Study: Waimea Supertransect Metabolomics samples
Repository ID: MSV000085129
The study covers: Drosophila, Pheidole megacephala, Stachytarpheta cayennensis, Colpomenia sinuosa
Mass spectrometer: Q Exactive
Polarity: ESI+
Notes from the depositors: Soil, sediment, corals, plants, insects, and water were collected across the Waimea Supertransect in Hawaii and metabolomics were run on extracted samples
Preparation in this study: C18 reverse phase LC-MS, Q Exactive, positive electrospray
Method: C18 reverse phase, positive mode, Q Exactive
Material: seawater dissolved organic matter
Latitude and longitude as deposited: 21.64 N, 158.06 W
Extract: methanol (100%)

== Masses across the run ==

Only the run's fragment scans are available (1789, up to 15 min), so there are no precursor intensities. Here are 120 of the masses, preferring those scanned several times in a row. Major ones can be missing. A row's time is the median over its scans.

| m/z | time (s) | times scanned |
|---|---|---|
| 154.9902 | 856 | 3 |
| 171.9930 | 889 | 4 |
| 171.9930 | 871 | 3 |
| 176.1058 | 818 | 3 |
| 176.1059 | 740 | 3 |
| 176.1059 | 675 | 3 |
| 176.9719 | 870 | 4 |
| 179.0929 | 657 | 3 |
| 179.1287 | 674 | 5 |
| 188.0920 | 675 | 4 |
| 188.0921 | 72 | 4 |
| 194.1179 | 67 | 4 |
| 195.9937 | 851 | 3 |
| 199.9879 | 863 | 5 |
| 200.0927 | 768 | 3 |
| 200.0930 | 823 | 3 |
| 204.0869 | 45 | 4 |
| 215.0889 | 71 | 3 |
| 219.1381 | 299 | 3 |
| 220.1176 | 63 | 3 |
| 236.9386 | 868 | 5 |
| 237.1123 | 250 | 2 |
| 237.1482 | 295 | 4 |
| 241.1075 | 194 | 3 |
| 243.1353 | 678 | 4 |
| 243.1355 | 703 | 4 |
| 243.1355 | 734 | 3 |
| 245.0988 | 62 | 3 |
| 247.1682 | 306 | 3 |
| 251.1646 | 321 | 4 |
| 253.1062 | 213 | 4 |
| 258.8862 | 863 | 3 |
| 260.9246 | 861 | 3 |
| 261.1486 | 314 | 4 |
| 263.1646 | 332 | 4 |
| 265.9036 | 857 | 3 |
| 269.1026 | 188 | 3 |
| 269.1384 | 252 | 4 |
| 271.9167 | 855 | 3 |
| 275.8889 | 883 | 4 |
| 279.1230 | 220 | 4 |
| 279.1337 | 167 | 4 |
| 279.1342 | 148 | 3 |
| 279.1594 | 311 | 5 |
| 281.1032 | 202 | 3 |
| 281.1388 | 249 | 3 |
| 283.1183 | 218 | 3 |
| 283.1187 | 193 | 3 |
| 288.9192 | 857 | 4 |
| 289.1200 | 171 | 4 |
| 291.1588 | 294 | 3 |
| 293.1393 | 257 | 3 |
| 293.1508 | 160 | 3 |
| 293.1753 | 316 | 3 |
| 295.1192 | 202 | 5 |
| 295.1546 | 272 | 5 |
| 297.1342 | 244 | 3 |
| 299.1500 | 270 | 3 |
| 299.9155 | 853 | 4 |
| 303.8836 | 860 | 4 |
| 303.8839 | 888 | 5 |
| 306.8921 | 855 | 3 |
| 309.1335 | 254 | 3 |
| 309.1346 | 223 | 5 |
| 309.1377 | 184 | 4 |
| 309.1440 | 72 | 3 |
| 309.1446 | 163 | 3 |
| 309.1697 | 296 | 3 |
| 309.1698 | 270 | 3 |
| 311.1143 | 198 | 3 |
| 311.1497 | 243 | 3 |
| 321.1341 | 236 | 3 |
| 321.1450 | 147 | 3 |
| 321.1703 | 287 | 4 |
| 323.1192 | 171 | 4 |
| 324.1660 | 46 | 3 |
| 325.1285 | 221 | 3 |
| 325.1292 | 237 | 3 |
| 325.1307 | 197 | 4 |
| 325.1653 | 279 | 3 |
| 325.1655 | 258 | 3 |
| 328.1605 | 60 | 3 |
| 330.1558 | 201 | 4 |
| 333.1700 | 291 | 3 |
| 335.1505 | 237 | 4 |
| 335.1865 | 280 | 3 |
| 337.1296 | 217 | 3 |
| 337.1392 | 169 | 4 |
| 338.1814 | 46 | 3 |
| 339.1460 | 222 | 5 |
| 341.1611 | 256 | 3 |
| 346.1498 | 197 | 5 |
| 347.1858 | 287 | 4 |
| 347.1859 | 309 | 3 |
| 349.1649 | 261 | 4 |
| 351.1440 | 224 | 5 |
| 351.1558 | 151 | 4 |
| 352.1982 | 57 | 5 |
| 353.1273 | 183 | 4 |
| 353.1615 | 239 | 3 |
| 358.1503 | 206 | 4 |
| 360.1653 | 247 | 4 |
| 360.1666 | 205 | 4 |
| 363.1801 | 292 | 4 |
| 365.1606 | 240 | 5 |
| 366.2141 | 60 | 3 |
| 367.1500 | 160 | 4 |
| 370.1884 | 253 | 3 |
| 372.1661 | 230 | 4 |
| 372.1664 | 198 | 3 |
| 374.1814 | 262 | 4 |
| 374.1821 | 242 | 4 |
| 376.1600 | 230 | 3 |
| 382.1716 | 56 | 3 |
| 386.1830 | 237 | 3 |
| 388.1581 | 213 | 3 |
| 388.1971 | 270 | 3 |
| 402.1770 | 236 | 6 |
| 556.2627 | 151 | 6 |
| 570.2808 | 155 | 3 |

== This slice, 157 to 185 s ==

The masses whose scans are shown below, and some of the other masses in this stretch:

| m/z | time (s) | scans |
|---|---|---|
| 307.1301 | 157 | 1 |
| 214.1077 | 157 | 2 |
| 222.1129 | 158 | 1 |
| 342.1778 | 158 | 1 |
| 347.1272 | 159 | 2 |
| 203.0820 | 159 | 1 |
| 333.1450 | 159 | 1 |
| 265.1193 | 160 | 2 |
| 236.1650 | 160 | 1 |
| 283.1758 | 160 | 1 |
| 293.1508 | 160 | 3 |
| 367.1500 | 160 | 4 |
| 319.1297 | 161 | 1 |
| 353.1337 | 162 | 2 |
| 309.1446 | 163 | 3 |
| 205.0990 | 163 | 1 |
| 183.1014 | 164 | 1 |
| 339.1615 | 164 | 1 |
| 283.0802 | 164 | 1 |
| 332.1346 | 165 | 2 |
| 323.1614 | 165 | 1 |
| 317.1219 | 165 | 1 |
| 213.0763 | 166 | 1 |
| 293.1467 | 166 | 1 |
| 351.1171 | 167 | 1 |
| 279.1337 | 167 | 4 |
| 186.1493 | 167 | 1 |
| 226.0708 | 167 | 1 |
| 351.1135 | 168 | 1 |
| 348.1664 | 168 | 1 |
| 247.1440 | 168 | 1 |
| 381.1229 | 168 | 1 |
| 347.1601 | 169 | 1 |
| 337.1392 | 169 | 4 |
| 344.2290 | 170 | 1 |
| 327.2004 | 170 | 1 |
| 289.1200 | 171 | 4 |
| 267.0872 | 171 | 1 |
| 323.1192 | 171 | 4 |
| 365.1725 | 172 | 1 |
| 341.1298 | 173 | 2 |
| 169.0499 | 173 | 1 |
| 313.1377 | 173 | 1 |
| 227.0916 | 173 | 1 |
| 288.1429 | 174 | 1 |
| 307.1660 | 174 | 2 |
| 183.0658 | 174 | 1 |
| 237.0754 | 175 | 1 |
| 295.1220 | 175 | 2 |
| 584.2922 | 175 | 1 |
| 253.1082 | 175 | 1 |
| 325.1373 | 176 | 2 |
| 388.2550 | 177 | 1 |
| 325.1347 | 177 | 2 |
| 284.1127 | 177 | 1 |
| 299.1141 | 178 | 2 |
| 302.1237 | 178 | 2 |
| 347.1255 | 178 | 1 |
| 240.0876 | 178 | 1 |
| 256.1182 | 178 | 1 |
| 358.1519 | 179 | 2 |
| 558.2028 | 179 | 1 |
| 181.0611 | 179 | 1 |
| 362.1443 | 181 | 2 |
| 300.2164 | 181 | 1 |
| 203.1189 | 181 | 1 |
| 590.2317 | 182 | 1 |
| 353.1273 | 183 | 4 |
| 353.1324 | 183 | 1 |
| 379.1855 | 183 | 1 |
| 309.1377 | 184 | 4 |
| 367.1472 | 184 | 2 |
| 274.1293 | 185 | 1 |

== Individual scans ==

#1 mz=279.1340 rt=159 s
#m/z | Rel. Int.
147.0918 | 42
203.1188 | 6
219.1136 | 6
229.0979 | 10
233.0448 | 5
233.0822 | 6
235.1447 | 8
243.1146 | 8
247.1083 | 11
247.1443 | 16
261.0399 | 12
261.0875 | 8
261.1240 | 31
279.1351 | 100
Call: Ion formula probably C14H19N2O4+.
Fragment ions:
- 147.0918 C9H11N2+
- 203.1188 C12H15N2O+ loss of C2H4O3
- 219.1136 C12H15N2O2+ loss of C2H4O2
- 229.0979 C13H13N2O2+
- 233.0822 C13H13O4+ loss of CH6N2
- 235.1447 C13H19N2O2+ loss of CO2
- 243.1146 C14H15N2O2+ loss of 2 H2O
- 247.1083 C13H15N2O3+ loss of CH4O
- 261.1240 C14H17N2O3+ loss of H2O
- 279.1351 C14H19N2O4+ precursor

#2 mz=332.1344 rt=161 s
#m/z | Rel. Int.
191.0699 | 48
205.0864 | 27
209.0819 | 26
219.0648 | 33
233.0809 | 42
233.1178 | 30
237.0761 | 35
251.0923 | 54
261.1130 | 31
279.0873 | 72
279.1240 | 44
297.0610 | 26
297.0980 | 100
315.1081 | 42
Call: Likely formula C14H18O8 ([M+NH4]+, ion C14H22NO8+).
Fragment ions:
- 191.0699 C11H11O3+
- 205.0864 C12H13O3+
- 209.0819 C11H13O4+
- 219.0648 C12H11O4+
- 233.0809 C13H13O4+
- 237.0761 C12H13O5+
- 251.0923 C13H15O5+
- 279.0873 C14H15O6+ loss of 2 H2O + NH3
- 297.0980 C14H17O7+ loss of H2O + NH3
- 315.1081 C14H19O8+ loss of NH3

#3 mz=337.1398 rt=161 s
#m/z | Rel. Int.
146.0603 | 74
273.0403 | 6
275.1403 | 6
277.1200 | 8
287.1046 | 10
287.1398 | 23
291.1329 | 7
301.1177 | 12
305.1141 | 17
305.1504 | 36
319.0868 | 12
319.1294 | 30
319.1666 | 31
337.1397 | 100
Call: Likely formula C16H20N2O6 ([M+H]+, ion C16H21N2O6+).
Fragment ions:
- 146.0603 C9H8NO+
- 275.1403 C15H19N2O3+ loss of CH2O3
- 277.1200 C14H17N2O4+ loss of C2H4O2
- 287.1046 C15H15N2O4+
- 301.1177 C16H17N2O4+ loss of 2 H2O
- 305.1141 C15H17N2O5+ loss of CH4O
- 319.1294 C16H19N2O5+ loss of H2O
- 337.1397 C16H21N2O6+ precursor

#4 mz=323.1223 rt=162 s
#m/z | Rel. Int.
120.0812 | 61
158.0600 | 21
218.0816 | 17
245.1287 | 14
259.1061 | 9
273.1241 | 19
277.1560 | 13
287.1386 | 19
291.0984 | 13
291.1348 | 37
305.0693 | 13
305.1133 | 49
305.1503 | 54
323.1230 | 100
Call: Ion formula probably C15H19N2O6+. This scan alone may not settle the call.
Fragment ions:
- 120.0812 C8H10N+
- 158.0600 C10H8NO+
- 218.0816 C12H12NO3+
- 245.1287 C14H17N2O2+ loss of CH2O4
- 259.1061 C11H17NO6+•
- 291.0984 C14H15N2O5+ loss of CH4O
- 305.1133 C15H17N2O5+ loss of H2O
- 323.1230 C15H19N2O6+ precursor

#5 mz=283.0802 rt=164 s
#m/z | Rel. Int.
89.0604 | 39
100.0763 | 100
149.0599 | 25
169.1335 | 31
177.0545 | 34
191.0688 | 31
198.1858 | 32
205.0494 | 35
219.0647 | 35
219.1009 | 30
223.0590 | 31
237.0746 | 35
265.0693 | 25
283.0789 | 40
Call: Likely formula C11H16O7 ([M+Na]+, ion C11H16NaO7+). This scan alone may not settle the call.
Fragment ions:
- 89.0604 C4H9O2+
- 149.0599 C9H9O2+
- 177.0545 C10H9O3+
- 191.0688 C9H12NaO3+ loss of C2H4O4
- 219.0647 C10H12NaO4+ loss of CH2O2 + H2O
- 223.0590 C9H12NaO5+ loss of C2H4O2
- 237.0746 C10H14NaO5+ loss of CH2O2
- 265.0693 C11H14NaO6+ loss of H2O
- 283.0789 C11H16NaO7+ precursor

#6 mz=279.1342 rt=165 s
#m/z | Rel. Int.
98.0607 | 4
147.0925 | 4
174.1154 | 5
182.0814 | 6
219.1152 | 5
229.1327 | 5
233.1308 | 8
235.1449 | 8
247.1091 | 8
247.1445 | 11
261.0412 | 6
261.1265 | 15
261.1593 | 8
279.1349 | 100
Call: The ion is C14H19N2O4+.
Fragment ions:
- 98.0607 C5H8NO+
- 147.0925 C9H11N2+
- 174.1154 C11H14N2+•
- 182.0814 C9H12NO3+ loss of C5H7NO
- 219.1152 C12H15N2O2+ loss of C2H4O2
- 233.1308 C13H17N2O2+ loss of CH2O2
- 235.1449 C13H19N2O2+ loss of CO2
- 247.1091 C13H15N2O3+ loss of CH4O
- 261.1265 C14H17N2O3+ loss of H2O
- 279.1349 C14H19N2O4+ precursor

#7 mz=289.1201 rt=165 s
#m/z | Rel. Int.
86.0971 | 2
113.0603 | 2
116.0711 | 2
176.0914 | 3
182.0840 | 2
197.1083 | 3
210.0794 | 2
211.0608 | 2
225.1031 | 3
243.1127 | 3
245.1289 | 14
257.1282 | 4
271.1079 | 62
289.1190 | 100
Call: Likely formula C15H16N2O4 ([M+H]+, ion C15H17N2O4+).
Fragment ions:
- 197.1083 C13H13N2+ loss of C2H4O4
- 225.1031 C14H13N2O+ loss of CH2O2 + H2O
- 243.1127 C14H15N2O2+ loss of CH2O2
- 245.1289 C14H17N2O2+ loss of CO2
- 271.1079 C15H15N2O3+ loss of H2O
- 289.1190 C15H17N2O4+ precursor

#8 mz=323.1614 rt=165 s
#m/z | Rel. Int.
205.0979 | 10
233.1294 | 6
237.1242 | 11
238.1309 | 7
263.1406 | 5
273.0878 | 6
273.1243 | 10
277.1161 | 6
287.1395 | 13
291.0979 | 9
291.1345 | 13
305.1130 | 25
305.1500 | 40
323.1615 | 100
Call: Ion formula probably C16H23N2O5+.
Fragment ions:
- 205.0979 C11H13N2O2+
- 233.1294 C13H17N2O2+ loss of C3H6O3
- 237.1242 C12H17N2O3+ loss of C4H6O2
- 238.1309 C12H18N2O3+•
- 263.1406 C14H19N2O3+ loss of C2H4O2
- 273.1243 C15H17N2O3+
- 287.1395 C16H19N2O3+ loss of 2 H2O
- 291.1345 C15H19N2O4+ loss of CH4O
- 305.1500 C16H21N2O4+ loss of H2O
- 323.1615 C16H23N2O5+ precursor

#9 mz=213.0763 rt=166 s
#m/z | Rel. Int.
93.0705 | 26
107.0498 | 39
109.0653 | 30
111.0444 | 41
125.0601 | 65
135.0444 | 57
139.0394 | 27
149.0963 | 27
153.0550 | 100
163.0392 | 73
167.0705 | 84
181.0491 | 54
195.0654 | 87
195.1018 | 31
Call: Likely formula C10H12O5 ([M+H]+, ion C10H13O5+).
Fragment ions:
- 93.0705 C7H9+
- 107.0498 C7H7O+
- 109.0653 C7H9O+
- 111.0444 C6H7O2+
- 125.0601 C7H9O2+ loss of C3H4O3
- 135.0444 C8H7O2+ loss of C2H6O3
- 139.0394 C7H7O3+ loss of C3H6O2
- 153.0550 C8H9O3+ loss of C2H4O2
- 163.0392 C9H7O3+
- 167.0705 C9H11O3+ loss of CH2O2
- 181.0491 C9H9O4+ loss of CH4O
- 195.0654 C10H11O4+ loss of H2O

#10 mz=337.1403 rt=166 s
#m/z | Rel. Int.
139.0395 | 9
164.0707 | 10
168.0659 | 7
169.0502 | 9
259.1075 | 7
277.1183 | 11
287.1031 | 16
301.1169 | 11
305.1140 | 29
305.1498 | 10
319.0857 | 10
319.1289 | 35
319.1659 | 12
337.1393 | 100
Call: Ion formula probably C16H21N2O6+.
Fragment ions:
- 139.0395 C7H7O3+
- 164.0707 C9H10NO2+
- 168.0659 C8H10NO3+
- 169.0502 C8H9O4+
- 259.1075 C14H15N2O3+ loss of C2H6O3
- 277.1183 C14H17N2O4+ loss of C2H4O2
- 287.1031 C15H15N2O4+
- 305.1140 C15H17N2O5+ loss of CH4O
- 319.1289 C16H19N2O5+ loss of H2O
- 337.1393 C16H21N2O6+ precursor

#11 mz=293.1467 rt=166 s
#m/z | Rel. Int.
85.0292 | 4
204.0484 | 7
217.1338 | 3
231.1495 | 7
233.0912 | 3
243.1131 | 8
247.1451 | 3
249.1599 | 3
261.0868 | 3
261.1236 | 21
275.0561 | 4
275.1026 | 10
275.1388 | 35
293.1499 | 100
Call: Formula candidates: C13H22N2NaO4+, score 0.19. By mass alone: 85.0292 C4H5O2+.

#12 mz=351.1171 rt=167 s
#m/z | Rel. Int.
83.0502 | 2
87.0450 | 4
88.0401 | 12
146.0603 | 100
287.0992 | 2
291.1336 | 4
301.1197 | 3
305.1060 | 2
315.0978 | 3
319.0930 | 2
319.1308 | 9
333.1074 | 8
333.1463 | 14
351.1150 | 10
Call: Formula candidates: C17H20FN2O3S+, score 0.48; C16H19N2O7+, score 0.12. By mass alone: 88.0401 C3H6NO2+.

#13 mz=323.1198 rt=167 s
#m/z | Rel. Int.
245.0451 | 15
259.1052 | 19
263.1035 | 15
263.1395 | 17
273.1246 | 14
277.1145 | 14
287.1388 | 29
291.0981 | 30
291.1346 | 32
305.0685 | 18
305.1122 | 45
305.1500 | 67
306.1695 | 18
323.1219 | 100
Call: Losses from the precursor: H2O to 305.1122, CH2O2 to 277.1145, CH2O2 + H2O to 259.1052.

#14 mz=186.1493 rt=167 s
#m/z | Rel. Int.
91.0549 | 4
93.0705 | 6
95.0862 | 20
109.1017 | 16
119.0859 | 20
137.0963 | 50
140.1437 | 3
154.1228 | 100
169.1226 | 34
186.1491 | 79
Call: The ion is C10H20NO2+. Likely class: Carboxylic acids and derivatives.
Fragment ions:
- 91.0549 C7H7+
- 93.0705 C7H9+
- 95.0862 C7H11+ loss of C3H9NO2
- 109.1017 C8H13+ loss of C2H7NO2
- 119.0859 C9H11+
- 137.0963 C9H13O+
- 154.1228 C9H16NO+ loss of CH4O
- 169.1226 C10H17O2+ loss of NH3
- 186.1491 C10H20NO2+ precursor

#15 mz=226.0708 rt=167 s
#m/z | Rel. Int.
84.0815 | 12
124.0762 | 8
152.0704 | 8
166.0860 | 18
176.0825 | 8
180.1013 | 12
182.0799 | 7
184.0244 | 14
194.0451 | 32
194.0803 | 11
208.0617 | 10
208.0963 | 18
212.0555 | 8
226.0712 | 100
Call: Likely formula C10H11NO5 ([M+H]+, ion C10H12NO5+).
Fragment ions:
- 124.0762 C7H10NO+
- 152.0704 C8H10NO2+ loss of C2H2O3
- 184.0244 C7H6NO5+ loss of C3H6
- 194.0451 C9H8NO4+ loss of CH4O
- 208.0617 C10H10NO4+ loss of H2O
- 212.0555 C9H10NO5+ loss of CH2
- 226.0712 C10H12NO5+ precursor

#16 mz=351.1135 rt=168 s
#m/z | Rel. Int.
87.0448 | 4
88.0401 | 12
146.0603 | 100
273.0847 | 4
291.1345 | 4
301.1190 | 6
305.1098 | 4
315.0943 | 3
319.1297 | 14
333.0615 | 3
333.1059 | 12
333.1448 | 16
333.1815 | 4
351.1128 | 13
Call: Formula candidates: C17H17F2N2O4+, score 0.66; C11H19N4O9+, score 0.16. The first would be C17H16F2N2O4 as [M+H]+. If C17H17F2N2O4+: peaks explained: 333.1059 C17H15F2N2O3+, 301.1190 C16H17N2O4+, 146.0603 C9H8NO+, 88.0401 C3H6NO2+. Losses from the precursor: H2O to 333.1059.

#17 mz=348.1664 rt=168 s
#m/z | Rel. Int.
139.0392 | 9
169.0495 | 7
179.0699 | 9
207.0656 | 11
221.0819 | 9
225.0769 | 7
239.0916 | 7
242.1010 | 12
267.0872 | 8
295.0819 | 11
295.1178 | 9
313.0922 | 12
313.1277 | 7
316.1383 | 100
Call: Ion formula probably C15H26NO8+.
Fragment ions:
- 139.0392 C7H7O3+
- 169.0495 C8H9O4+
- 179.0699 C10H11O3+
- 221.0819 C12H13O4+
- 239.0916 C12H15O5+
- 267.0872 C13H15O6+
- 295.1178 C15H19O6+ loss of 2 H2O + NH3
- 313.1277 C15H21O7+ loss of H2O + NH3
- 316.1383 C14H22NO7+ loss of CH4O

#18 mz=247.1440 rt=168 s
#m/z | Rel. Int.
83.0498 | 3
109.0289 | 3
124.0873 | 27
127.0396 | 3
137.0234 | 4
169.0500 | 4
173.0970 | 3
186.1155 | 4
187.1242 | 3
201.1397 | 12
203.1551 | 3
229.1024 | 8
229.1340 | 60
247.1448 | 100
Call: Ion formula probably C14H19N2O2+. This scan alone may not settle the call.
Fragment ions:
- 83.0498 C5H7O+
- 109.0289 C6H5O2+
- 173.0970 C12H13O+ loss of C2H6N2O
- 187.1242 C12H15N2+ loss of C2H4O2
- 201.1397 C13H17N2+ loss of CH2O2
- 203.1551 C13H19N2+ loss of CO2
- 229.1340 C14H17N2O+ loss of H2O
- 247.1448 C14H19N2O2+ precursor

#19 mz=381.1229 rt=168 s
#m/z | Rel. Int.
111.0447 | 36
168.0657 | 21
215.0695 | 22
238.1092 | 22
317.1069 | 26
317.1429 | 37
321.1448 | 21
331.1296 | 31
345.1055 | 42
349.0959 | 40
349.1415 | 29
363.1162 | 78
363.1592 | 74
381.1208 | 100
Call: Ion formula probably C16H21N4O5S+.
Fragment ions:
- 111.0447 C6H7O2+
- 168.0657 C8H10NO3+
- 215.0695 C5H15N2O5S+
- 238.1092 C12H16NO4+
- 317.1069 C15H17N4O2S+ loss of CH2O2 + H2O
- 321.1448 C16H21N2O5+ loss of N2S
- 345.1055 C16H17N4O3S+ loss of 2 H2O
- 349.0959 C15H17N4O4S+ loss of CH4O
- 363.1162 C16H19N4O4S+ loss of H2O
- 381.1208 C16H21N4O5S+ precursor

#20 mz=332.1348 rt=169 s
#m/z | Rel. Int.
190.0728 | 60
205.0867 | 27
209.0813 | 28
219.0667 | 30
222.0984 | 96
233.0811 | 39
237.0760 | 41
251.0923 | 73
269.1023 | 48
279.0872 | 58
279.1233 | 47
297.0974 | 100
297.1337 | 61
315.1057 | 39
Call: The ion is C14H22NO8+.
Fragment ions:
- 190.0728 C7H12NO5+
- 205.0867 C12H13O3+
- 209.0813 C11H13O4+
- 219.0667 C12H11O4+
- 222.0984 C8H16NO6+
- 233.0811 C13H13O4+
- 237.0760 C12H13O5+
- 251.0923 C13H15O5+
- 269.1023 C13H17O6+ loss of CH5NO2
- 279.0872 C14H15O6+ loss of 2 H2O + NH3
- 297.0974 C14H17O7+ loss of H2O + NH3

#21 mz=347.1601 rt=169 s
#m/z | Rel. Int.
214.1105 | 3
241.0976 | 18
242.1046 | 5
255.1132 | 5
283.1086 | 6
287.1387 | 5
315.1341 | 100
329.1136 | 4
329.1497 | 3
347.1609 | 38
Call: [M+H]+ of C18H22N2O5; a weak lead is COc1cc(-c2nc3c(n2O)C(=O)CC(C)(C)C3)cc(OC)c1OC or something close to it.
Fragment ions:
- 241.0976 C14H13N2O2+
- 242.1046 C11H16NO5+
- 255.1132 C15H15N2O2+ loss of C3H8O3
- 283.1086 C16H15N2O3+
- 287.1387 C16H19N2O3+ loss of C2H4O2
- 315.1341 C17H19N2O4+ loss of CH4O
- 347.1609 C18H23N2O5+ precursor

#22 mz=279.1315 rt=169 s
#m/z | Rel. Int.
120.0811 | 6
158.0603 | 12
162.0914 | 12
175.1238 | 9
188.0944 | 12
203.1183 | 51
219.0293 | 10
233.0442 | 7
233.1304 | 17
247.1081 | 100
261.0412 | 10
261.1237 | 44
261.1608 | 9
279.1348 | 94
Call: Likely formula C14H18N2O4 ([M+H]+, ion C14H19N2O4+).
Fragment ions:
- 120.0811 C8H10N+
- 158.0603 C10H8NO+
- 162.0914 C10H12NO+
- 175.1238 C11H15N2+
- 188.0944 C11H12N2O+•
- 203.1183 C12H15N2O+ loss of C2H4O3
- 233.1304 C13H17N2O2+ loss of CH2O2
- 247.1081 C13H15N2O3+ loss of CH4O
- 261.1237 C14H17N2O3+ loss of H2O
- 279.1348 C14H19N2O4+ precursor
Candidates for C14H18N2O4 [M+H]+, with the chance of each:
- 18% COCC(=O)N(c1c(C)cccc1C)N1CCOC1=O
- 82% not listed

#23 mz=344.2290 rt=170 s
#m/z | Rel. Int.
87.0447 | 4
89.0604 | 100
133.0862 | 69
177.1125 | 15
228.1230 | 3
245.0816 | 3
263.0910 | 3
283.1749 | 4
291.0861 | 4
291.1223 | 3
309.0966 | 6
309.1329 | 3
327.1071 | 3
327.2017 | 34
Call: [M+NH4]+ of C14H30O8; probably heptaethylene glycol, OCCOCCOCCOCCOCCOCCOCCO or a near isomer.
Fragment ions:
- 89.0604 C4H9O2+
- 133.0862 C6H13O3+
- 177.1125 C8H17O4+
- 327.2017 C14H31O8+ loss of NH3
Candidates for C14H30O8 [M+NH4]+, with the chance of each:
- 14% heptaethylene glycol, OCCOCCOCCOCCOCCOCCOCCO
- 86% not listed

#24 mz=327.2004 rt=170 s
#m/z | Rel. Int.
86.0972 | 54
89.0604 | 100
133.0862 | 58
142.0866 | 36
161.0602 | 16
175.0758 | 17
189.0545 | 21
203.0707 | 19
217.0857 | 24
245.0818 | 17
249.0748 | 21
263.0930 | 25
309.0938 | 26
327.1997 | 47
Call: Elutes with scan 23, and together they fit one molecule, C14H30O8, as [M+NH4]+ there and [M+H]+ here. Going by this scan only: By mass alone: 89.0604 C4H9O2+, 86.0972 C5H12N+. Commonly read as 89.0604 (polyethylene glycol unit), 86.0972 (leucine or isoleucine immonium), though other structures fit.

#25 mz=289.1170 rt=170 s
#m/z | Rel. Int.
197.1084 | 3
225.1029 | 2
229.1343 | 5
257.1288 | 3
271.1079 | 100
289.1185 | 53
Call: Likely formula C15H16N2O4 ([M+H]+, ion C15H17N2O4+).
Fragment ions:
- 271.1079 C15H15N2O3+ loss of H2O
- 289.1185 C15H17N2O4+ precursor

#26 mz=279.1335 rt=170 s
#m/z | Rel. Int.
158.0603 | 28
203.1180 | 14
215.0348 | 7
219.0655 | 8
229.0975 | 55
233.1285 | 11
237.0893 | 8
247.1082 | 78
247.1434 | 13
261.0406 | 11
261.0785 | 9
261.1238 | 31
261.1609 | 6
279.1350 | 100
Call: The ion is C14H19N2O4+. This scan alone may not settle the call.
Fragment ions:
- 158.0603 C10H8NO+
- 203.1180 C12H15N2O+ loss of C2H4O3
- 219.0655 C12H11O4+ loss of C2H8N2
- 229.0975 C13H13N2O2+
- 233.1285 C13H17N2O2+ loss of CH2O2
- 237.0893 C11H13N2O4+ loss of C3H6
- 247.1082 C13H15N2O3+ loss of CH4O
- 261.1238 C14H17N2O3+ loss of H2O
- 279.1350 C14H19N2O4+ precursor

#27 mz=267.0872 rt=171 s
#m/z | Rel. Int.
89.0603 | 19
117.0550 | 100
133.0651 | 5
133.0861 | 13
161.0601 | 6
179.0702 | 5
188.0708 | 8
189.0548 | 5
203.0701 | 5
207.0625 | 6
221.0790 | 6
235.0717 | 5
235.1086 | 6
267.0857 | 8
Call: Ion formula probably C13H15O6+.
Fragment ions:
- 89.0603 C4H9O2+
- 117.0550 C5H9O3+
- 133.0651 C9H9O+
- 161.0601 C10H9O2+
- 179.0702 C10H11O3+ loss of C3H4O3
- 189.0548 C11H9O3+ loss of C2H6O3
- 203.0701 C12H11O3+ loss of CH2O2 + H2O
- 267.0857 C13H15O6+ precursor

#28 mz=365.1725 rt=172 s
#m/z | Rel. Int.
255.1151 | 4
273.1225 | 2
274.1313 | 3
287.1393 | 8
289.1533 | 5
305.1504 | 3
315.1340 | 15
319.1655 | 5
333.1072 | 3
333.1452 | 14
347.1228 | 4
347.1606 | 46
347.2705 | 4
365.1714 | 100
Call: The ion is C18H25N2O6+.
Fragment ions:
- 255.1151 C15H15N2O2+
- 274.1313 C12H20NO6+ loss of C6H5N
- 287.1393 C16H19N2O3+ loss of C2H6O3
- 305.1504 C16H21N2O4+ loss of C2H4O2
- 315.1340 C17H19N2O4+
- 319.1655 C17H23N2O4+ loss of CH2O2
- 333.1452 C17H21N2O5+ loss of CH4O
- 347.1606 C18H23N2O5+ loss of H2O
- 365.1714 C18H25N2O6+ precursor

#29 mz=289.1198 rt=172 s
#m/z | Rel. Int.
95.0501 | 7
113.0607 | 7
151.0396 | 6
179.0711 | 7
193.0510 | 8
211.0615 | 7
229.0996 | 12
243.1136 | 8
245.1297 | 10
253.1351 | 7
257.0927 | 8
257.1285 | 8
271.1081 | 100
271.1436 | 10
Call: Formula candidates: C15H17N2O4+, score 0.66. The first would be C15H16N2O4 as [M+H]+. If C15H17N2O4+: peaks explained: 271.1081 C15H15N2O3+, 257.0927 C14H13N2O3+, 245.1297 C14H17N2O2+, 243.1136 C14H15N2O2+, 229.0996 C13H13N2O2+, 193.0510 C10H9O4+, 179.0711 C10H11O3+, 151.0396 C8H7O3+, 113.0607 C6H9O2+, 95.0501 C6H7O+. Losses from the precursor: C2H4O2 to 229.0996.

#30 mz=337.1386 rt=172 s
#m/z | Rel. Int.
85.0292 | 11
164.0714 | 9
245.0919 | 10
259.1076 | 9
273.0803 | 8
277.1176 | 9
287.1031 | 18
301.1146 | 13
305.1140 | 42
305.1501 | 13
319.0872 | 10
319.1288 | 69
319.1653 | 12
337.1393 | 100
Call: Ion formula probably C16H21N2O6+.
Fragment ions:
- 85.0292 C4H5O2+
- 164.0714 C9H10NO2+
- 245.0919 C13H13N2O3+ loss of C3H8O3
- 259.1076 C14H15N2O3+ loss of C2H6O3
- 277.1176 C14H17N2O4+ loss of C2H4O2
- 287.1031 C15H15N2O4+
- 305.1140 C15H17N2O5+ loss of CH4O
- 319.1288 C16H19N2O5+ loss of H2O
- 337.1393 C16H21N2O6+ precursor

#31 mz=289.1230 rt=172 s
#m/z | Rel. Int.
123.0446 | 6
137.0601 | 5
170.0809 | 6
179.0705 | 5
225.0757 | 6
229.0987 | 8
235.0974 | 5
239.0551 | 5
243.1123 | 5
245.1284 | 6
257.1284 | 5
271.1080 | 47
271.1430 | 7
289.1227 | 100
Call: Unassigned.

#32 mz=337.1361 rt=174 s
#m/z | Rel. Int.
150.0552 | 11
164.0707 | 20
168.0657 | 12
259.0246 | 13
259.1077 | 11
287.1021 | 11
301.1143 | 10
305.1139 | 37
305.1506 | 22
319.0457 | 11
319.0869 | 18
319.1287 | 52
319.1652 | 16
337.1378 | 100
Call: Unknown.

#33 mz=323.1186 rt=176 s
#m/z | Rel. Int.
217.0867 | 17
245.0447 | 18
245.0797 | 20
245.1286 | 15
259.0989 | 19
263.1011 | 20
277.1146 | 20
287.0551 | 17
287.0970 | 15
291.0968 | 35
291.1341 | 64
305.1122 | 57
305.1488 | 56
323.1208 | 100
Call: Losses from the precursor: 2 H2O to 287.0970, CH2O2 to 277.1146.

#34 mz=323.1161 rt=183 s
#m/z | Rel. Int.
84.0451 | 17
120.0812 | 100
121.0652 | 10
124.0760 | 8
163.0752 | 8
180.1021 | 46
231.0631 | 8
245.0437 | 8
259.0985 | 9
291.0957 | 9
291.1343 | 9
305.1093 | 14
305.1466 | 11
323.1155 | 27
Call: By mass alone: 120.0812 C8H10N+, 84.0451 C4H6NO+. Commonly read as 120.0812 (phenylalanine immonium), 84.0451 (glutamate or glutamine fragment), though other structures fit.

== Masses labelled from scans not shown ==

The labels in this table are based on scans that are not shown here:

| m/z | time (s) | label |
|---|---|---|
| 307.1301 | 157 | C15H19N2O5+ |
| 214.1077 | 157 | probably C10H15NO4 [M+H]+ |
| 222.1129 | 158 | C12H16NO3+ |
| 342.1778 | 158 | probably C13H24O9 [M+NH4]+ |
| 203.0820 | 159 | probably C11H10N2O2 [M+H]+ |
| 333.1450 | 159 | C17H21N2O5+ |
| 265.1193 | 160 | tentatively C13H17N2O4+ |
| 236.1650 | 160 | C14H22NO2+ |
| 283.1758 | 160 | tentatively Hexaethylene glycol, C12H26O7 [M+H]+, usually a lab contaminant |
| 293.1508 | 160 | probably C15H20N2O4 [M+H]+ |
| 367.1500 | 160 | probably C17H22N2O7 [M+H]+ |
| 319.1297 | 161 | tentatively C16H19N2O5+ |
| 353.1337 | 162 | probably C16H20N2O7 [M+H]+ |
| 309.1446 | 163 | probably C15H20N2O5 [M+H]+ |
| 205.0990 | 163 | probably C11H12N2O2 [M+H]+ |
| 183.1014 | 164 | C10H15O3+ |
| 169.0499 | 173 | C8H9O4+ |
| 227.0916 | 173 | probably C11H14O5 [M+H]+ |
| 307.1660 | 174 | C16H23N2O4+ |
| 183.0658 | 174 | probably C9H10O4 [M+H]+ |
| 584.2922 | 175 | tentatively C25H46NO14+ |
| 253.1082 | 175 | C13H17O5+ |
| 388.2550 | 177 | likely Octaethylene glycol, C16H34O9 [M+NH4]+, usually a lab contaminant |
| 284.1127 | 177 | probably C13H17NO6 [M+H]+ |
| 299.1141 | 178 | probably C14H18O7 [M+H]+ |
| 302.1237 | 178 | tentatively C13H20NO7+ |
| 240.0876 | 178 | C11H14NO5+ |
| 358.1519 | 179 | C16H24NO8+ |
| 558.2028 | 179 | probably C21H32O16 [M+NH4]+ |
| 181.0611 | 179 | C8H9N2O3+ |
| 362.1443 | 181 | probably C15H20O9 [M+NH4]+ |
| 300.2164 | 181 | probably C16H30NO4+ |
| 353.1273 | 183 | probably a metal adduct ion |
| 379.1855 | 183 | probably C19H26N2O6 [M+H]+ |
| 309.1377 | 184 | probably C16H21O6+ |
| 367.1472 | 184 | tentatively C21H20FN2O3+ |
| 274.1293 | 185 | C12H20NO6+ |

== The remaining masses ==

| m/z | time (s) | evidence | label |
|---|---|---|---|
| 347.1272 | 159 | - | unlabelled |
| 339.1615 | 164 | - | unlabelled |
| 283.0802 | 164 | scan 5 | probably C11H16O7 [M+Na]+ |
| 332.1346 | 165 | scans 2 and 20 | probably C14H18O8 [M+NH4]+ |
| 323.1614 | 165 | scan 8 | tentatively C16H23N2O5+ |
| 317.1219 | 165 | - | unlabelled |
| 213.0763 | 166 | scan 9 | probably C10H12O5 [M+H]+ |
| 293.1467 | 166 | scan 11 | unlabelled |
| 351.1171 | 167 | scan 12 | unlabelled |
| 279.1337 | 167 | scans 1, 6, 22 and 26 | probably C14H18N2O4 [M+H]+ |
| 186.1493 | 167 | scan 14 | C10H20NO2+ |
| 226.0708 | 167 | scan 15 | probably C10H11NO5 [M+H]+ |
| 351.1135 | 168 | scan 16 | unlabelled |
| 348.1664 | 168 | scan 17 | tentatively C15H26NO8+ |
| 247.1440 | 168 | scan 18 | tentatively C14H19N2O2+ |
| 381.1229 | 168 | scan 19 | tentatively C16H21N4O5S+ |
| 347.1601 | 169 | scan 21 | tentatively COc1cc(-c2nc3c(n2O)C(=O)CC(C)(C)C3)cc(OC)c1OC or an isomer, C18H22N2O5 [M+H]+ |
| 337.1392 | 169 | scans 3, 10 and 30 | probably C16H20N2O6 [M+H]+ |
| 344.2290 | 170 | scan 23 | likely heptaethylene glycol or an isomer, C14H30O8 [M+NH4]+, usually a lab contaminant |
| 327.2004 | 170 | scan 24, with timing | probably [M+H]+ of the molecule that gives 344.2290 (likely heptaethylene glycol or an isomer), usually a lab contaminant |
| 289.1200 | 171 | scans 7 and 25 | probably C15H16N2O4 [M+H]+ |
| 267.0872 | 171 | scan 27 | tentatively C13H15O6+ |
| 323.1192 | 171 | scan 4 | tentatively C15H19N2O6+ |
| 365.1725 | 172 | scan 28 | C18H25N2O6+ |
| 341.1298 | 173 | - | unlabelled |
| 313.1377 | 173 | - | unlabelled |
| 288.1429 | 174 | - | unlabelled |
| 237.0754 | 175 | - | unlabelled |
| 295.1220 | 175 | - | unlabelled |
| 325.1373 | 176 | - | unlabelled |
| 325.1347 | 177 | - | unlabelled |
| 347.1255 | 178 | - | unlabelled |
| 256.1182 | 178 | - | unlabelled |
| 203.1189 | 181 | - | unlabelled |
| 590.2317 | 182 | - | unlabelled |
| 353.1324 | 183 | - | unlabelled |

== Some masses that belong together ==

- At 170 s, 2 masses probably come from one molecule, likely heptaethylene glycol or an isomer (C14H30O8), usually a lab contaminant: 344.2290 [M+NH4]+ and 327.2004 [M+H]+.